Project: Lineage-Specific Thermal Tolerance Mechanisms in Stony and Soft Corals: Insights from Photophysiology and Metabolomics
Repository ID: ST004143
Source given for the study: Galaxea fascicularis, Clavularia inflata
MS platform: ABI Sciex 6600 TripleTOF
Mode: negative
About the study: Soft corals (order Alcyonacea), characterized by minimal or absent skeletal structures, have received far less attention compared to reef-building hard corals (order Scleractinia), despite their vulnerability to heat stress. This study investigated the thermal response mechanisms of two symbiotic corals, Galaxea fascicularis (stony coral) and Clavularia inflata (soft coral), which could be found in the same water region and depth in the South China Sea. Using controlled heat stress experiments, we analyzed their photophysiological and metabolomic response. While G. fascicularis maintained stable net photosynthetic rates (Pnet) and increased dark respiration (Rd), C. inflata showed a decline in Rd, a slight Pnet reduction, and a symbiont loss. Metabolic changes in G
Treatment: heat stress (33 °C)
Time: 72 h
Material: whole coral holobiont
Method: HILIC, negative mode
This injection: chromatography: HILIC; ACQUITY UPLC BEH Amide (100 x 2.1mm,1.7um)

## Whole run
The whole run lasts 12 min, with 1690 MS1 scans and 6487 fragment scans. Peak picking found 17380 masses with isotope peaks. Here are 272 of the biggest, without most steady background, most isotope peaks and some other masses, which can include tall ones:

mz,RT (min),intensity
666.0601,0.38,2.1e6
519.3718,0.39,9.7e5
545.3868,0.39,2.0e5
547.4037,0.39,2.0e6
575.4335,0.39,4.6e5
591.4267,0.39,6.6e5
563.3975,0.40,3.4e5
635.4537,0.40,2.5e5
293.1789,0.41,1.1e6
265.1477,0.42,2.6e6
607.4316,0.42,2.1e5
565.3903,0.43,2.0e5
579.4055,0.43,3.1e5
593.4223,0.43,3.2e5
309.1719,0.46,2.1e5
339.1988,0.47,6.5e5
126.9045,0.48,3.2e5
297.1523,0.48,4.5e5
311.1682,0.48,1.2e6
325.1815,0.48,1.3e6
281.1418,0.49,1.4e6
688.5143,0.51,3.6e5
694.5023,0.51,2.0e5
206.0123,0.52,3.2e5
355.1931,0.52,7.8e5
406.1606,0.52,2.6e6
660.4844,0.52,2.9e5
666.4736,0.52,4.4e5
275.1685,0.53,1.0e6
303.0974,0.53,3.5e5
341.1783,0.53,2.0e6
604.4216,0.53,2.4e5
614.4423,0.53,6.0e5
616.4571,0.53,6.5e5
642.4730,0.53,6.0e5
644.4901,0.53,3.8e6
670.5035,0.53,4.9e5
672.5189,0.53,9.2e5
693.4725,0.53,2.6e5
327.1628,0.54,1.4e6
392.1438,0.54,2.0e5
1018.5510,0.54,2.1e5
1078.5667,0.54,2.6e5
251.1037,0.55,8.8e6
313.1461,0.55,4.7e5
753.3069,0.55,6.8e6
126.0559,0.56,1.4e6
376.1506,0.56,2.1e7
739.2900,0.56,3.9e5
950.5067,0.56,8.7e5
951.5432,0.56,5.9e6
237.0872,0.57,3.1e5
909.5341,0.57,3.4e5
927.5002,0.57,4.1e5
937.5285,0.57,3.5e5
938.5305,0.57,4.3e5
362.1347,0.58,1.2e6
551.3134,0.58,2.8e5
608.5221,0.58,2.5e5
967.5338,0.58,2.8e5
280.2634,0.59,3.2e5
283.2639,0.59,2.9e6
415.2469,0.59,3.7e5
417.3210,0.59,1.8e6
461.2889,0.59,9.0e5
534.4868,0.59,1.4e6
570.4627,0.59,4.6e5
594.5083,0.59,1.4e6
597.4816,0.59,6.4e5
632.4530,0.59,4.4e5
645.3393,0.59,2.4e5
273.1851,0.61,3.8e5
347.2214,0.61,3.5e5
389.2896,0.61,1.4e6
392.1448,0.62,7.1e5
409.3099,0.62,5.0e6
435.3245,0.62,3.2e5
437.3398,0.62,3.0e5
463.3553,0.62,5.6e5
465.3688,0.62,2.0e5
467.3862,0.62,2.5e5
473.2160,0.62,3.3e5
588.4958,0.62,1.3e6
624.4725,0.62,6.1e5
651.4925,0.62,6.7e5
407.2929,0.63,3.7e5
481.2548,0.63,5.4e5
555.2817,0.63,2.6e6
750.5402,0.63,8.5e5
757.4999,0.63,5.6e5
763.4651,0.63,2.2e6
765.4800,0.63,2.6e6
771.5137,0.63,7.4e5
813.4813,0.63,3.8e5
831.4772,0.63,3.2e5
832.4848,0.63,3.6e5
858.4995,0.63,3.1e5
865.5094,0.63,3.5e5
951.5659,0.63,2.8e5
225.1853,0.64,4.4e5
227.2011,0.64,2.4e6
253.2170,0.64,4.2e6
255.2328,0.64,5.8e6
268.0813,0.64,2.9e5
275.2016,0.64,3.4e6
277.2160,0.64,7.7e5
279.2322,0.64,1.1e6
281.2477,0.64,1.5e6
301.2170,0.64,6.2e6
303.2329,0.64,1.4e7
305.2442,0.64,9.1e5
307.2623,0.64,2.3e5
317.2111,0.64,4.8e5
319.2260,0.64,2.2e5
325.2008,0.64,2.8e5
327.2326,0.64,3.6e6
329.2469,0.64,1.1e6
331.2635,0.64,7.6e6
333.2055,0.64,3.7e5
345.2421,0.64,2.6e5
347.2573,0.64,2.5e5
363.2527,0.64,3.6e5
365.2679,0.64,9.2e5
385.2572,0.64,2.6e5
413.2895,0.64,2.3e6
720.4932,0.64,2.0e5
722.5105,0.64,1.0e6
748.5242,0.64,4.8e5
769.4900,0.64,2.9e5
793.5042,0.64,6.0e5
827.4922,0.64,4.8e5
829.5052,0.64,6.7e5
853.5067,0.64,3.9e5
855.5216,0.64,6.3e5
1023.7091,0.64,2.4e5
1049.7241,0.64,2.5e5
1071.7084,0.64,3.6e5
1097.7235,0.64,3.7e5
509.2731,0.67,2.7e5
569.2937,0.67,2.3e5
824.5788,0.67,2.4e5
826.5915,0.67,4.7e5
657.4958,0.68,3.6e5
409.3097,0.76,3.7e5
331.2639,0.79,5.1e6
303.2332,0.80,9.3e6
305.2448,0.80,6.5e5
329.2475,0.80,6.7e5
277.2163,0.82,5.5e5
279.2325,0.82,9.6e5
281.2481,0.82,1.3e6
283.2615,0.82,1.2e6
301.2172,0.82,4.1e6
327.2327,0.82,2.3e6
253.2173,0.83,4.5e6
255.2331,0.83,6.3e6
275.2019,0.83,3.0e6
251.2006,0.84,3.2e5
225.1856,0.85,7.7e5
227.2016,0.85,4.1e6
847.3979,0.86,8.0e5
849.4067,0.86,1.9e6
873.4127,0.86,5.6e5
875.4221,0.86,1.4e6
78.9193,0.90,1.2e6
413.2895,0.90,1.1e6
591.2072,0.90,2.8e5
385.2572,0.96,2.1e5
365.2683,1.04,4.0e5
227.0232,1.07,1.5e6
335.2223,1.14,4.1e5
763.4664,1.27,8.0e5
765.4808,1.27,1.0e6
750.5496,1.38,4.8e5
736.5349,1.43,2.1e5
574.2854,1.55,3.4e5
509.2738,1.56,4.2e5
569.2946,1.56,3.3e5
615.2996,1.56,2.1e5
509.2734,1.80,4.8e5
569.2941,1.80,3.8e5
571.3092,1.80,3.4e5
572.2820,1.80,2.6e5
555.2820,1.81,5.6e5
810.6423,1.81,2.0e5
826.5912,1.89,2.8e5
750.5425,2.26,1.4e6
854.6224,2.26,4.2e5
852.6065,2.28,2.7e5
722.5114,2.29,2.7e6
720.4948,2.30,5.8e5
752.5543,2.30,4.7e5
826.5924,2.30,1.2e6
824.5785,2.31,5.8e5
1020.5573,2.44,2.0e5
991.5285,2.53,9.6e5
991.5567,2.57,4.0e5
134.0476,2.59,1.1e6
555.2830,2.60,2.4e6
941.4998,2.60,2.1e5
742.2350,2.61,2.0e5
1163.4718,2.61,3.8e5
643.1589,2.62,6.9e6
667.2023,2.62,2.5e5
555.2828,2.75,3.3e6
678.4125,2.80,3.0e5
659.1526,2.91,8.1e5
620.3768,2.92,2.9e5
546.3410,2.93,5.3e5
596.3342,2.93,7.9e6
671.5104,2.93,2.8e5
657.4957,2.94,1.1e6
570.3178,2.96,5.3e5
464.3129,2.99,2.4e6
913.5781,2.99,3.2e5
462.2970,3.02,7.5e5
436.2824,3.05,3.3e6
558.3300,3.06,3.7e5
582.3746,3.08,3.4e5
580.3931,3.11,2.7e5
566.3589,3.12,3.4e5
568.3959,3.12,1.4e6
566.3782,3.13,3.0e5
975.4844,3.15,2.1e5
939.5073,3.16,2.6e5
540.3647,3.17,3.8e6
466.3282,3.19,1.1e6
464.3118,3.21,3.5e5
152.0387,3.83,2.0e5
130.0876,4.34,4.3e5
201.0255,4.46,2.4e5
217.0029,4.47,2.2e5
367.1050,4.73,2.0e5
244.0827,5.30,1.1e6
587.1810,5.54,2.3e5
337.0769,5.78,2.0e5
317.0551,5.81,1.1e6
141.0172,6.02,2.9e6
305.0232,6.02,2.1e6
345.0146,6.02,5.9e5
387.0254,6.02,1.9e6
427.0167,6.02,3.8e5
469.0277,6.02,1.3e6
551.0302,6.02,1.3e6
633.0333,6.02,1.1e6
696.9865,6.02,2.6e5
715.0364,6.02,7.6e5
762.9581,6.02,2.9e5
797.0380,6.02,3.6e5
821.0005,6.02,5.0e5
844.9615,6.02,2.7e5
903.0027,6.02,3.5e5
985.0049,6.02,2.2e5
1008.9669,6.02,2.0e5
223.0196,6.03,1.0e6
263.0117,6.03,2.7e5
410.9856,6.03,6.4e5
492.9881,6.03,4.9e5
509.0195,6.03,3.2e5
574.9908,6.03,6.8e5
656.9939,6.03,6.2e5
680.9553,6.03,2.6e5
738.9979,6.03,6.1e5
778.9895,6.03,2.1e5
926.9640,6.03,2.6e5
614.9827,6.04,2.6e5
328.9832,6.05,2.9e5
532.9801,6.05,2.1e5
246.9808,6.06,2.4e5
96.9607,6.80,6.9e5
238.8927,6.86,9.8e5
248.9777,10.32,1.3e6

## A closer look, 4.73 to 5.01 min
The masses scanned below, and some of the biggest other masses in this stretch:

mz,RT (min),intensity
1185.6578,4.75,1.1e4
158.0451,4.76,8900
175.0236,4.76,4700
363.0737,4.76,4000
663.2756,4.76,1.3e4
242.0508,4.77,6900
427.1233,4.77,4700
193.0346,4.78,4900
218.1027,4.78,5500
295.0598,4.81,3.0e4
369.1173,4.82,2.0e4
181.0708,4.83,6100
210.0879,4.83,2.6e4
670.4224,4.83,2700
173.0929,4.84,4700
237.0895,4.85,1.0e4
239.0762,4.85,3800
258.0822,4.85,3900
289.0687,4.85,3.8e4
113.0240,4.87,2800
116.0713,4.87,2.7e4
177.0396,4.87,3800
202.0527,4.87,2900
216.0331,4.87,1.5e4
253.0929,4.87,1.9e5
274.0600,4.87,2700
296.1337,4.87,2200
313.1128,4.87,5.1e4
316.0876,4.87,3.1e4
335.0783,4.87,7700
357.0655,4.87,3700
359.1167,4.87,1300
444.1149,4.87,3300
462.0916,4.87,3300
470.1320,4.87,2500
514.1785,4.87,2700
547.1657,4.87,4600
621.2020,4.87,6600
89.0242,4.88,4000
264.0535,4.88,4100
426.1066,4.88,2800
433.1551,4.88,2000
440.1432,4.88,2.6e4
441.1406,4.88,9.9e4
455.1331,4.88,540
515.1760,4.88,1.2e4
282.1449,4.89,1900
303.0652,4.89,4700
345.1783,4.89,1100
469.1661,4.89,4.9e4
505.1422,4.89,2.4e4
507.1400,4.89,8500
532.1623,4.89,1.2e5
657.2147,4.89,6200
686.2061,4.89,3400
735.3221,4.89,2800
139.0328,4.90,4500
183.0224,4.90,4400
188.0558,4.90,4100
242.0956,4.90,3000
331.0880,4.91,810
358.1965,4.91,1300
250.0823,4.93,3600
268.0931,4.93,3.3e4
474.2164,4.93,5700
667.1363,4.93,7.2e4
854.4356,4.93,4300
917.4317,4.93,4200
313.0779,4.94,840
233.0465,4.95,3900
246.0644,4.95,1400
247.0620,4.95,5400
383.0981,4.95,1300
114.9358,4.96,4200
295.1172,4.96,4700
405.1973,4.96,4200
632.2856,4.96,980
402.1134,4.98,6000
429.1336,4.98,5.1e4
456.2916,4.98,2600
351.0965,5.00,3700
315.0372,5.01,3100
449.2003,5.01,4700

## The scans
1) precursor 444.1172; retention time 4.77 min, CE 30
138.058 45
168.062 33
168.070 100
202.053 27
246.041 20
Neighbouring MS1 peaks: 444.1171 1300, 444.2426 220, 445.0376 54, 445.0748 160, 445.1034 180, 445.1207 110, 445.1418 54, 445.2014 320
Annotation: Ranked ion formulas (unconfirmed): C15H26NO12S- 0.69; C17H23N3O9P- 0.16. Assuming C15H26NO12S-: assigned product ions: 202.053 C8H12NO3S-, 168.070 C5H14NO3S-, 138.058 C4H12NO2S-.

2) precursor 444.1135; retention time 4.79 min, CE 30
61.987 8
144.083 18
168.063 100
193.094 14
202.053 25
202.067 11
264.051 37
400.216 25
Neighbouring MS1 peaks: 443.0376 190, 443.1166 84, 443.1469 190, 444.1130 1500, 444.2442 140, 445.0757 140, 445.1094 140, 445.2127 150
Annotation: Ranked ion formulas (unconfirmed): C18H22NO12- 0.62. Top candidate: [M-H]- of C18H23NO12. Assuming C18H22NO12-: fragments: 264.051 C12H10NO6-, 202.067 C15H8N-, 202.053 C11H8NO3-, 144.083 C10H10N-. Mass differences fit C6H12O6 to 264.051.

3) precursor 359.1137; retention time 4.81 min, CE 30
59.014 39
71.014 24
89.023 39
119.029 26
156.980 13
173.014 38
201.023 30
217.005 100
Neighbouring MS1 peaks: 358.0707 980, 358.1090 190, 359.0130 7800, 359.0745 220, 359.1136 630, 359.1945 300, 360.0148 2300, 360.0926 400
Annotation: Ion formula probably C12H23O12-. Another ion of the same compound would help confirm this. Some main peaks are unassigned, so the spectrum may be mixed. The spectrum may be mixed.

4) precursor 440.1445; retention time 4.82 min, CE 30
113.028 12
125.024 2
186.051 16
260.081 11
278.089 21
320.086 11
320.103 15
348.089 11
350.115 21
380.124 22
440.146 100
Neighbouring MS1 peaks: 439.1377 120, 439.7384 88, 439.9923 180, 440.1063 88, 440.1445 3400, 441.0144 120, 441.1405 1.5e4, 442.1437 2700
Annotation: Ranked ion formulas (unconfirmed): C22H22N3O7- 0.21. Mass differences fit C2H4O2 to 380.124, C6H10O5 to 278.089, C6H12O6 to 260.081.

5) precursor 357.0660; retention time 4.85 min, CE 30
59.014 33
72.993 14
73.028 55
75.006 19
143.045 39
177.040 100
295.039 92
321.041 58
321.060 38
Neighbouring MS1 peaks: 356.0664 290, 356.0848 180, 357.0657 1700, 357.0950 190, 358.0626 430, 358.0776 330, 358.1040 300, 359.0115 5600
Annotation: Ranked ion formulas (unconfirmed): C16H13N4O4S- 0.35. Small ions: 73.028 C3H5O2-, 72.993 C2HO3-, 59.014 C2H3O2-.

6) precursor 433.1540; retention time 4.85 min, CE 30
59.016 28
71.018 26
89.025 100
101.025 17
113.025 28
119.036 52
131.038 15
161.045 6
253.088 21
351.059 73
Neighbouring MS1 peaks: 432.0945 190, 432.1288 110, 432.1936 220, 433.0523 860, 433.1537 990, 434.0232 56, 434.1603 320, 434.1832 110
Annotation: Mass differences fit C6H12O6 to 253.088. Small ions: 113.025 C5H5O3-. Possible markers: 113.025 (hexuronic acid or hexose fragment).

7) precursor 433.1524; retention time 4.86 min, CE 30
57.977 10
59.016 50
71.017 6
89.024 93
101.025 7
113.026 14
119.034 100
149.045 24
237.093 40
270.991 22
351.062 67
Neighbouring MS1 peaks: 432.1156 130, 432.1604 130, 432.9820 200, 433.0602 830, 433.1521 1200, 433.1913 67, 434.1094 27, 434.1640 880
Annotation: Small ions: 113.026 C5H5O3-, 59.016 C2H3O2-.

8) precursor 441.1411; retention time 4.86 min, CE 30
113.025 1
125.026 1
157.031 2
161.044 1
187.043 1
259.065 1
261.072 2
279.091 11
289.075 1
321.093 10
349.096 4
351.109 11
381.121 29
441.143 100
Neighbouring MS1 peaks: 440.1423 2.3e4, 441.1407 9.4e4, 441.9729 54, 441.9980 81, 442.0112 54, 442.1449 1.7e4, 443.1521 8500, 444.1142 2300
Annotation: Ion formula C20H25O11-; adduct and structure open. This scan alone may not settle the call. (p = 0.94).
Fragment ions: 113.025 C5H5O3-; 187.043 C4H11O8-; 259.065 C7H15O10- (C13H10O lost); 289.075 C8H17O11- (C12H8 lost); 349.096 C17H17O8- (C3H8O3 lost); 351.109 C17H19O8- (C3H6O3 lost); 381.121 C18H21O9- (C2H4O2 lost); 441.143 precursor

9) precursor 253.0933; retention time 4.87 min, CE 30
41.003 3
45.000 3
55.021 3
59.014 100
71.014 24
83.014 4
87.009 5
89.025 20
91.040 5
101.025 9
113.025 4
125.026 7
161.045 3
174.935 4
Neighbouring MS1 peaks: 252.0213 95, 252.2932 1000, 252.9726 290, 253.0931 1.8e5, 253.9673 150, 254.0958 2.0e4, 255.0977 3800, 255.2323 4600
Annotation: Ion formula C9H17O8-; adduct and structure open. (p = 1.00).
Fragment ions: 59.014 C2H3O2- (C7H14O6 lost); 71.014 C3H3O2- (C6H14O6 lost); 87.009 C3H3O3- (C6H14O5 lost); 89.025 C3H5O3- (C6H12O5 lost); 91.040 C3H7O3- (C6H10O5 lost); 101.025 C4H5O3- (C5H12O5 lost); 113.025 C5H5O3-; 125.026 C6H5O3-
Chance of each structure: 2-(alpha-galactosyl)glycerol, OCC(CO)OC1OC(CO)C(O)C(O)C1O as [M-H]-: 27%; 3-ethoxy-6-(hydroxymethyl)oxane-2,4,5-triol, CCOC1C(O)OC(CO)C(O)C1O as [M+HCOO]-: 5%; Methyl beta-galactoside, COC1OC(CO)C(O)C(O)C1O as [M+CH3COO]-: 5%; 6-(ethoxymethyl)oxane-2,3,4,5-tetrol, CCOCC1OC(O)C(O)C(O)C1O as [M+HCOO]-: 4%; Quebrachitol, COC1C(O)C(O)C(O)C(O)C1O as [M+CH3COO]-: 3%; other: 56%

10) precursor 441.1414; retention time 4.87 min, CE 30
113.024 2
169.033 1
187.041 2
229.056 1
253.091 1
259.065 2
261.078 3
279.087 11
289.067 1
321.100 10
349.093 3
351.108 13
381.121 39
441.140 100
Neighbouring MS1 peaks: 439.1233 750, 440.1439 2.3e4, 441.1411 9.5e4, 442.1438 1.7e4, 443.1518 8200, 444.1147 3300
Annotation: Ion formula C20H25O11-; adduct and structure open. (p = 0.96).
Fragment ions: 113.024 C5H5O3-; 187.041 C11H7O3-; 259.065 C7H15O10- (C13H10O lost); 261.078 C14H13O5- (C6H12O6 lost); 279.087 C14H15O6- (C6H10O5 lost); 321.100 C16H17O7- (C4H8O4 lost); 349.093 C17H17O8- (C3H8O3 lost); 351.108 C17H19O8- (C3H6O3 lost); 381.121 C18H21O9- (C2H4O2 lost); 441.140 precursor

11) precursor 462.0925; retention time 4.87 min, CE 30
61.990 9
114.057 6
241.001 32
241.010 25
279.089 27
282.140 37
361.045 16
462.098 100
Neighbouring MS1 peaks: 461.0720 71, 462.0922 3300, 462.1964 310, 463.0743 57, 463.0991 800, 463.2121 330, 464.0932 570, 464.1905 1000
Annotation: Ranked ion formulas (unconfirmed): C21H21NO9P- 0.14. Small ions: 114.057 C5H8NO2-.

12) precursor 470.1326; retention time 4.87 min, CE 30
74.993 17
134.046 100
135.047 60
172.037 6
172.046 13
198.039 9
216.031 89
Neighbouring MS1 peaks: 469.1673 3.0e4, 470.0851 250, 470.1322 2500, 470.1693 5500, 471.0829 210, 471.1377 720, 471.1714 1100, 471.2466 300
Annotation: Ranked ion formulas (unconfirmed): C17H28NO12S- 0.10. The spectrum may be mixed.

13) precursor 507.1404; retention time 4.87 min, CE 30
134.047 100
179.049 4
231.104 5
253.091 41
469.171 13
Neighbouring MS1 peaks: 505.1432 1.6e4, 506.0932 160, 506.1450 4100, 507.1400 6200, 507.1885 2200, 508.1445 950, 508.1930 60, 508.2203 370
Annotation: Ion formula probably C21H23FN6O6P-. What was isolated is the M+2 isotope of that ion. (p = 0.58)

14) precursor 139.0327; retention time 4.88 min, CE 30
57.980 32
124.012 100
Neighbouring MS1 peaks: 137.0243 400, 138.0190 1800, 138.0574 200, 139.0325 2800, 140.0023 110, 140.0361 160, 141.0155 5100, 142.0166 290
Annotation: Ion formula probably C6H7N2S-. This scan alone may not settle the call. Some main peaks are unassigned, so the spectrum may be mixed.

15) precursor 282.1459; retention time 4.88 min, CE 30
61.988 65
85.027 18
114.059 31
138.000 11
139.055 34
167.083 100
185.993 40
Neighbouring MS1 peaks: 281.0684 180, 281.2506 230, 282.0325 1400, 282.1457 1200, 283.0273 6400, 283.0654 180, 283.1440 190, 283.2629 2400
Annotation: Ion formula probably C13H20N3O4-. (p = 0.63) The spectrum may be mixed.
Fragment ions: 139.055 C11H7-; 167.083 C8H11N2O2- (C5H9NO2 lost)

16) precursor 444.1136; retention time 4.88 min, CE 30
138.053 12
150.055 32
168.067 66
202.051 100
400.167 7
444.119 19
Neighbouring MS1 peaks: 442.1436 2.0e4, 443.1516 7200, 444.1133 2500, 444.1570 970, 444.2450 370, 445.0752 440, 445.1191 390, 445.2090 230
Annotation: Ranked ion formulas (unconfirmed): C18H22NO12- 0.68. Top candidate: [M-H]- of C18H23NO12. Assuming C18H22NO12-: peaks explained: 202.051 C11H8NO3-, 168.067 C8H10NO3-, 150.055 C8H8NO2-.

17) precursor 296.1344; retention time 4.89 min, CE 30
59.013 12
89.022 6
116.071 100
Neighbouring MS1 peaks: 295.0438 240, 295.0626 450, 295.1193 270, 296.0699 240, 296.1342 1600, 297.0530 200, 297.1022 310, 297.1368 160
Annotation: Ion formula probably C12H18N5O4-. This scan alone may not settle the call. (p = 0.77).
Fragment ions: 116.071 C5H10NO2- (C7H8N4O2 lost)

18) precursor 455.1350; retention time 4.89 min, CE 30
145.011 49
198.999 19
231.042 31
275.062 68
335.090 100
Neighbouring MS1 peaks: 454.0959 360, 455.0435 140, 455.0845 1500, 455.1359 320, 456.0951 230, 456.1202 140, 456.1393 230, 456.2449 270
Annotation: No annotation. The spectrum may be mixed.

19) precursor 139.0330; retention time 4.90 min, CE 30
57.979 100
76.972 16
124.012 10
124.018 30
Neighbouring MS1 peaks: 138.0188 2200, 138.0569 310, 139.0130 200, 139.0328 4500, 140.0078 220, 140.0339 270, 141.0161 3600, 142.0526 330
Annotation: Ion formula probably C6H7N2S-. This scan alone may not settle the call. Some main peaks are unassigned, so the spectrum may be mixed.

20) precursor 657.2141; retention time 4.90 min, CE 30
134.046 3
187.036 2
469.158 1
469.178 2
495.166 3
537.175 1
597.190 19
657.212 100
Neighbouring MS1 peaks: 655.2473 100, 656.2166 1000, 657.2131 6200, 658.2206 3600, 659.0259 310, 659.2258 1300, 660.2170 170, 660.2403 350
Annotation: Ranked ion formulas (unconfirmed): C28H37N2O16- 0.39. Mass differences fit C2H4O2 to 597.190, C6H10O5 to 495.166.

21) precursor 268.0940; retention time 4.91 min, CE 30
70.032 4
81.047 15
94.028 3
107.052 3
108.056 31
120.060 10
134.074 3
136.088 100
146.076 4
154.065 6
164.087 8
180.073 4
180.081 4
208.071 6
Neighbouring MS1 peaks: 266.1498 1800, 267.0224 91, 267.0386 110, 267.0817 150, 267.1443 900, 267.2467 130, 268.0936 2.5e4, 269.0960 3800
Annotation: Ion formula probably C10H19ClNO5-. Another ion of the same compound would help confirm this. (p = 0.67).
Fragment ions: 136.088 C6H15ClN- (C4H4O5 lost); 154.065 C5H13ClNO2- (C5H6O3 lost); 180.081 C7H15ClNO2- (C3H4O3 lost)

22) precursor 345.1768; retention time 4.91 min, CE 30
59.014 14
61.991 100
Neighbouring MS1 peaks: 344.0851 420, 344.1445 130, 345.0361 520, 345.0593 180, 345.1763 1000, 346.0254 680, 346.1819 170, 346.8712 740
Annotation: Ion formula probably C14H25N4O6-. This scan alone may not settle the call. Some main peaks are unassigned, so the spectrum may be mixed.

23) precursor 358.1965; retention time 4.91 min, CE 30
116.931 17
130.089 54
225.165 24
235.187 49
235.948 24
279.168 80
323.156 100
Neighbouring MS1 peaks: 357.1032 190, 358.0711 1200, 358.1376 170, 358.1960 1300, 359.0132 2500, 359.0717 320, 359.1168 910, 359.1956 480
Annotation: C16H28N3O6-; most likely C16H29N3O6 as [M-H]-. No structure assigned. (p = 0.92) Class: Polypeptides. This scan alone may not settle the call. The spectrum may be mixed.
Fragment ions: 130.089 C6H12NO2-
Chance of each structure for C16H29N3O6 [M-H]-: Asp-Ile-Leu, CCC(C)C(NC(=O)C(N)CC(=O)O)C(=O)NC(CC(C)C)C(=O)O: 8%; Asp-Ile-Ile, CCC(C)C(NC(=O)C(NC(=O)C(N)CC(=O)O)C(C)CC)C(=O)O: 6%; Asp-Leu-Ile, CCC(C)C(NC(=O)C(CC(C)C)NC(=O)C(N)CC(=O)O)C(=O)O: 5%; other: 81%

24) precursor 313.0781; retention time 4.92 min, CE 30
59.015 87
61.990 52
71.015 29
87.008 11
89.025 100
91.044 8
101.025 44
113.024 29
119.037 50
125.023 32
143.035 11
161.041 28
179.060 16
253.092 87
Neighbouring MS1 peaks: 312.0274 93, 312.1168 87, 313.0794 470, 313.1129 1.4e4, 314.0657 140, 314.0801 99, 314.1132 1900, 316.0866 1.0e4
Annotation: Ion formula probably C10H17O11-. (p = 0.70) The spectrum may be mixed.
Fragment ions: 59.015 C2H3O2-; 71.015 C3H3O2-; 87.008 C3H3O3-; 89.025 C3H5O3-; 101.025 C4H5O3-; 113.024 C5H5O3-; 125.023 C6H5O3-; 143.035 C6H7O4- (C4H10O7 lost)

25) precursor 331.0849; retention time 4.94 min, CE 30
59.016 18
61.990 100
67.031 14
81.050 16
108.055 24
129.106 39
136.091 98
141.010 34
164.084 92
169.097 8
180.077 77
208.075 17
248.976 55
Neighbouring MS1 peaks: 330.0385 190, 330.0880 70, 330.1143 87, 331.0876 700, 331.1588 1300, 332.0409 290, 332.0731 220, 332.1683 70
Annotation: Small ions: 67.031 C3H3N2-, 59.016 C2H3O2-. The spectrum may be mixed.

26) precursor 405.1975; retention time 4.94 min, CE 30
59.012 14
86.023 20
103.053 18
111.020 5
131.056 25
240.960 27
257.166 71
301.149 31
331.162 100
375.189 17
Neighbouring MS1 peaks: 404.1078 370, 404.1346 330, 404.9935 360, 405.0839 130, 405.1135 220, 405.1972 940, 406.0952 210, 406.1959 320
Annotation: Mass differences fit CH2O to 375.189. Small ions: 86.023 C3H4NO2-, 59.012 C2H3O2-.

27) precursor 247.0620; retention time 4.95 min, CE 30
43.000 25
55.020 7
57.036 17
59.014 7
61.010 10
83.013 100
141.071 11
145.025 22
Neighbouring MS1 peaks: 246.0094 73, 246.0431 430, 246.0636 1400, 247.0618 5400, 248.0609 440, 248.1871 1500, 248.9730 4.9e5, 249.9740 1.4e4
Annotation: Ion formula probably C13H11O5-. Another ion of the same compound would help confirm this. (p = 0.59).
Fragment ions: 55.020 C3H3O- (C10H8O4 lost); 57.036 C3H5O- (C10H6O4 lost); 59.014 C2H3O2- (C11H8O3 lost); 83.013 C4H3O2- (C9H8O3 lost); 141.071 C11H9- (C2H2O5 lost)

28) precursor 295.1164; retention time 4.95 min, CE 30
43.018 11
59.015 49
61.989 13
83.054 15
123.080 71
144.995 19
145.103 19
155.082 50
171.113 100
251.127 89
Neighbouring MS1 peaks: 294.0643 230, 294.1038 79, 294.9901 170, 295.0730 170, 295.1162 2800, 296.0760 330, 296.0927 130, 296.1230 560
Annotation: Ion formula C15H19O6-; adduct and structure open. (p = 0.99).
Fragment ions: 43.018 C2H3O-; 59.015 C2H3O2-; 123.080 C8H11O- (C7H8O5 lost); 145.103 C11H13- (C4H6O6 lost); 251.127 C14H19O4- (CO2 lost)

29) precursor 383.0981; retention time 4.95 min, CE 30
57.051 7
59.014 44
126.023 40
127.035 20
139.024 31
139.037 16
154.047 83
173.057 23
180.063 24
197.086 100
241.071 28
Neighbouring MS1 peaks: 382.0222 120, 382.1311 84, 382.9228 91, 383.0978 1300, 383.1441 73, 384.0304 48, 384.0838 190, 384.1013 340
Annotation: Ranked ion formulas (unconfirmed): C18H15N4O6- 0.25. Small ions: 59.014 C2H3O2-.

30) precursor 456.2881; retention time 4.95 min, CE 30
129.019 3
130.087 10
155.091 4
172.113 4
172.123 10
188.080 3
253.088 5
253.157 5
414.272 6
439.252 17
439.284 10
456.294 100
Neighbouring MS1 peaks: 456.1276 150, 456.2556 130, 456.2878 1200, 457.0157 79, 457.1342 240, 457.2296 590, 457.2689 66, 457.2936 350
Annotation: Ion formula probably C20H38N7O5-. This scan alone may not settle the call. (p = 0.76).
Fragment ions: 130.087 C6H12NO2-; 172.113 C12H14N-; 414.272 C19H36N5O5- (CH2N2 lost); 456.294 precursor

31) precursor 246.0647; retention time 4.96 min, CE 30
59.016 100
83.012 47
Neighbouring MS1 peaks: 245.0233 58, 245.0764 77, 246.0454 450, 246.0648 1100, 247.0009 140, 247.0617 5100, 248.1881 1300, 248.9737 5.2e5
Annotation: Ion formula probably C9H13ClN3O3-. Another ion of the same compound would help confirm this. Some main peaks are unassigned, so the spectrum may be mixed.

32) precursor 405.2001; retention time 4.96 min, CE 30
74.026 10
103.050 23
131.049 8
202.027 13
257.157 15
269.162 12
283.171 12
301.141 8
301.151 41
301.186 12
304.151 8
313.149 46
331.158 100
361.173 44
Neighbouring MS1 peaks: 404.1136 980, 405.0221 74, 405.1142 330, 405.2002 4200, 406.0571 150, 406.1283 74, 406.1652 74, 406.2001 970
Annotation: Ranked ion formulas (unconfirmed): C21H29N2O6- 0.34. Small ions: 74.026 C2H4NO2-.

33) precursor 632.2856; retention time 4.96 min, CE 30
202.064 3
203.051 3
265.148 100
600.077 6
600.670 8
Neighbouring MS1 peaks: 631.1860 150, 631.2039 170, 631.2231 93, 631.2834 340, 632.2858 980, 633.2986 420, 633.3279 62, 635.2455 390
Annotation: Ranked ion formulas (unconfirmed): C36H42NO9- 0.10.

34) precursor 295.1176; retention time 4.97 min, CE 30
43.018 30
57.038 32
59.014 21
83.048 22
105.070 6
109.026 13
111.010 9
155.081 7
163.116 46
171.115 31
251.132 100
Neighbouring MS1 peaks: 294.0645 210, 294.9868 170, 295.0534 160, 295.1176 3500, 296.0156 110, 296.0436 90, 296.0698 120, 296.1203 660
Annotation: Ion formula probably C15H19O6-. This scan alone may not settle the call. Some main peaks are unassigned, so the spectrum may be mixed.

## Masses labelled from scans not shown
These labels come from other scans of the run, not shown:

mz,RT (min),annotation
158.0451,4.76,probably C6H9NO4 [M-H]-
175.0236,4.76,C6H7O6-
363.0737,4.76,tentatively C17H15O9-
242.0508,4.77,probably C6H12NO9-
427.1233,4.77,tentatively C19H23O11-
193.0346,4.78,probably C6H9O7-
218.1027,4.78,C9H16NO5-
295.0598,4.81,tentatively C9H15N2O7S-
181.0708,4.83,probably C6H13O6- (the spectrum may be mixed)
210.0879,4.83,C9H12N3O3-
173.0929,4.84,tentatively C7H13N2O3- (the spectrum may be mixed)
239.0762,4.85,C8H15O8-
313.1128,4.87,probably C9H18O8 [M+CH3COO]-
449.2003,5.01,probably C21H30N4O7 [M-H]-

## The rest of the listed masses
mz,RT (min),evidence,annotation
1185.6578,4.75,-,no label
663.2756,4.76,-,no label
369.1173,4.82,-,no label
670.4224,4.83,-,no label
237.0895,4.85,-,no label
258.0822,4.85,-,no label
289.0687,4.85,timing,probably [M+Cl]- of the molecule that gives 313.1128 (C9H18O8)
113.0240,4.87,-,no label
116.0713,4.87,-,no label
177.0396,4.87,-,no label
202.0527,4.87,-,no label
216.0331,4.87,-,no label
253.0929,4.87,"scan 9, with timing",probably [M-H]- of the molecule that gives 313.1128 (C9H18O8)
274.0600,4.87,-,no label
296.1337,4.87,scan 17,tentatively C12H18N5O4-
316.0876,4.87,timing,probably [M+NO3]- of the molecule that gives 313.1128 (C9H18O8)
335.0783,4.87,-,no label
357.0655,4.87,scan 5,no label
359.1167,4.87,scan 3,tentatively C12H23O12- (the spectrum may be mixed)
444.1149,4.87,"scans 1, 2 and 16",no label
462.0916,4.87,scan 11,no label
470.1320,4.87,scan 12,no label
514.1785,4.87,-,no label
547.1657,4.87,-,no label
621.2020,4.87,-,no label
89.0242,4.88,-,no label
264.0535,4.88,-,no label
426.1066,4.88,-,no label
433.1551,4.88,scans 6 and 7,no label
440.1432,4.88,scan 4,no label
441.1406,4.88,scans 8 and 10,probably C20H25O11-
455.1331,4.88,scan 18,no label
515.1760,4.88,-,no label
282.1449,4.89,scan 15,tentatively C13H20N3O4- (the spectrum may be mixed)
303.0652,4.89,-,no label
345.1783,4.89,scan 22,tentatively C14H25N4O6- (the spectrum may be mixed)
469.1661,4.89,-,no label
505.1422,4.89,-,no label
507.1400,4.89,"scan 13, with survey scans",probably an isotope peak of 505.1422
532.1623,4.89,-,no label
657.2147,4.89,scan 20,no label
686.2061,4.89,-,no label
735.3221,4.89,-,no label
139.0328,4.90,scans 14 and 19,tentatively C6H7N2S- (the spectrum may be mixed)
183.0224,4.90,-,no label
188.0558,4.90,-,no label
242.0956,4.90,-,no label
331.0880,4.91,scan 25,no label
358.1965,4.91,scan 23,probably C16H29N3O6 [M-H]- (the spectrum may be mixed)
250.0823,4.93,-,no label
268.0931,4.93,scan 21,tentatively C10H19ClNO5-
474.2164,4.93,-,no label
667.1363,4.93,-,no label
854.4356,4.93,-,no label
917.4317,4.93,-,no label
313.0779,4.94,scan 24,tentatively C10H17O11- (the spectrum may be mixed)
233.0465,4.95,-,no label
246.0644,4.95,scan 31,tentatively C9H13ClN3O3- (the spectrum may be mixed)
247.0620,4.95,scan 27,tentatively C13H11O5-
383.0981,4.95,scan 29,no label
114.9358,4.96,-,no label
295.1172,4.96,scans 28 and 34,C15H19O6-
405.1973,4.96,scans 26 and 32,no label
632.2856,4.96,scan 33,no label
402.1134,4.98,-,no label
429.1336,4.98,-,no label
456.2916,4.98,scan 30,tentatively C20H38N7O5-
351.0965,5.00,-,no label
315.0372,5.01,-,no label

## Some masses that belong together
- At 4.87 min, 4 masses probably come from one molecule, C9H18O8: 313.1128 [M+CH3COO]-, 253.0929 [M-H]-, 289.0687 [M+Cl]- and 316.0876 [M+NO3]-.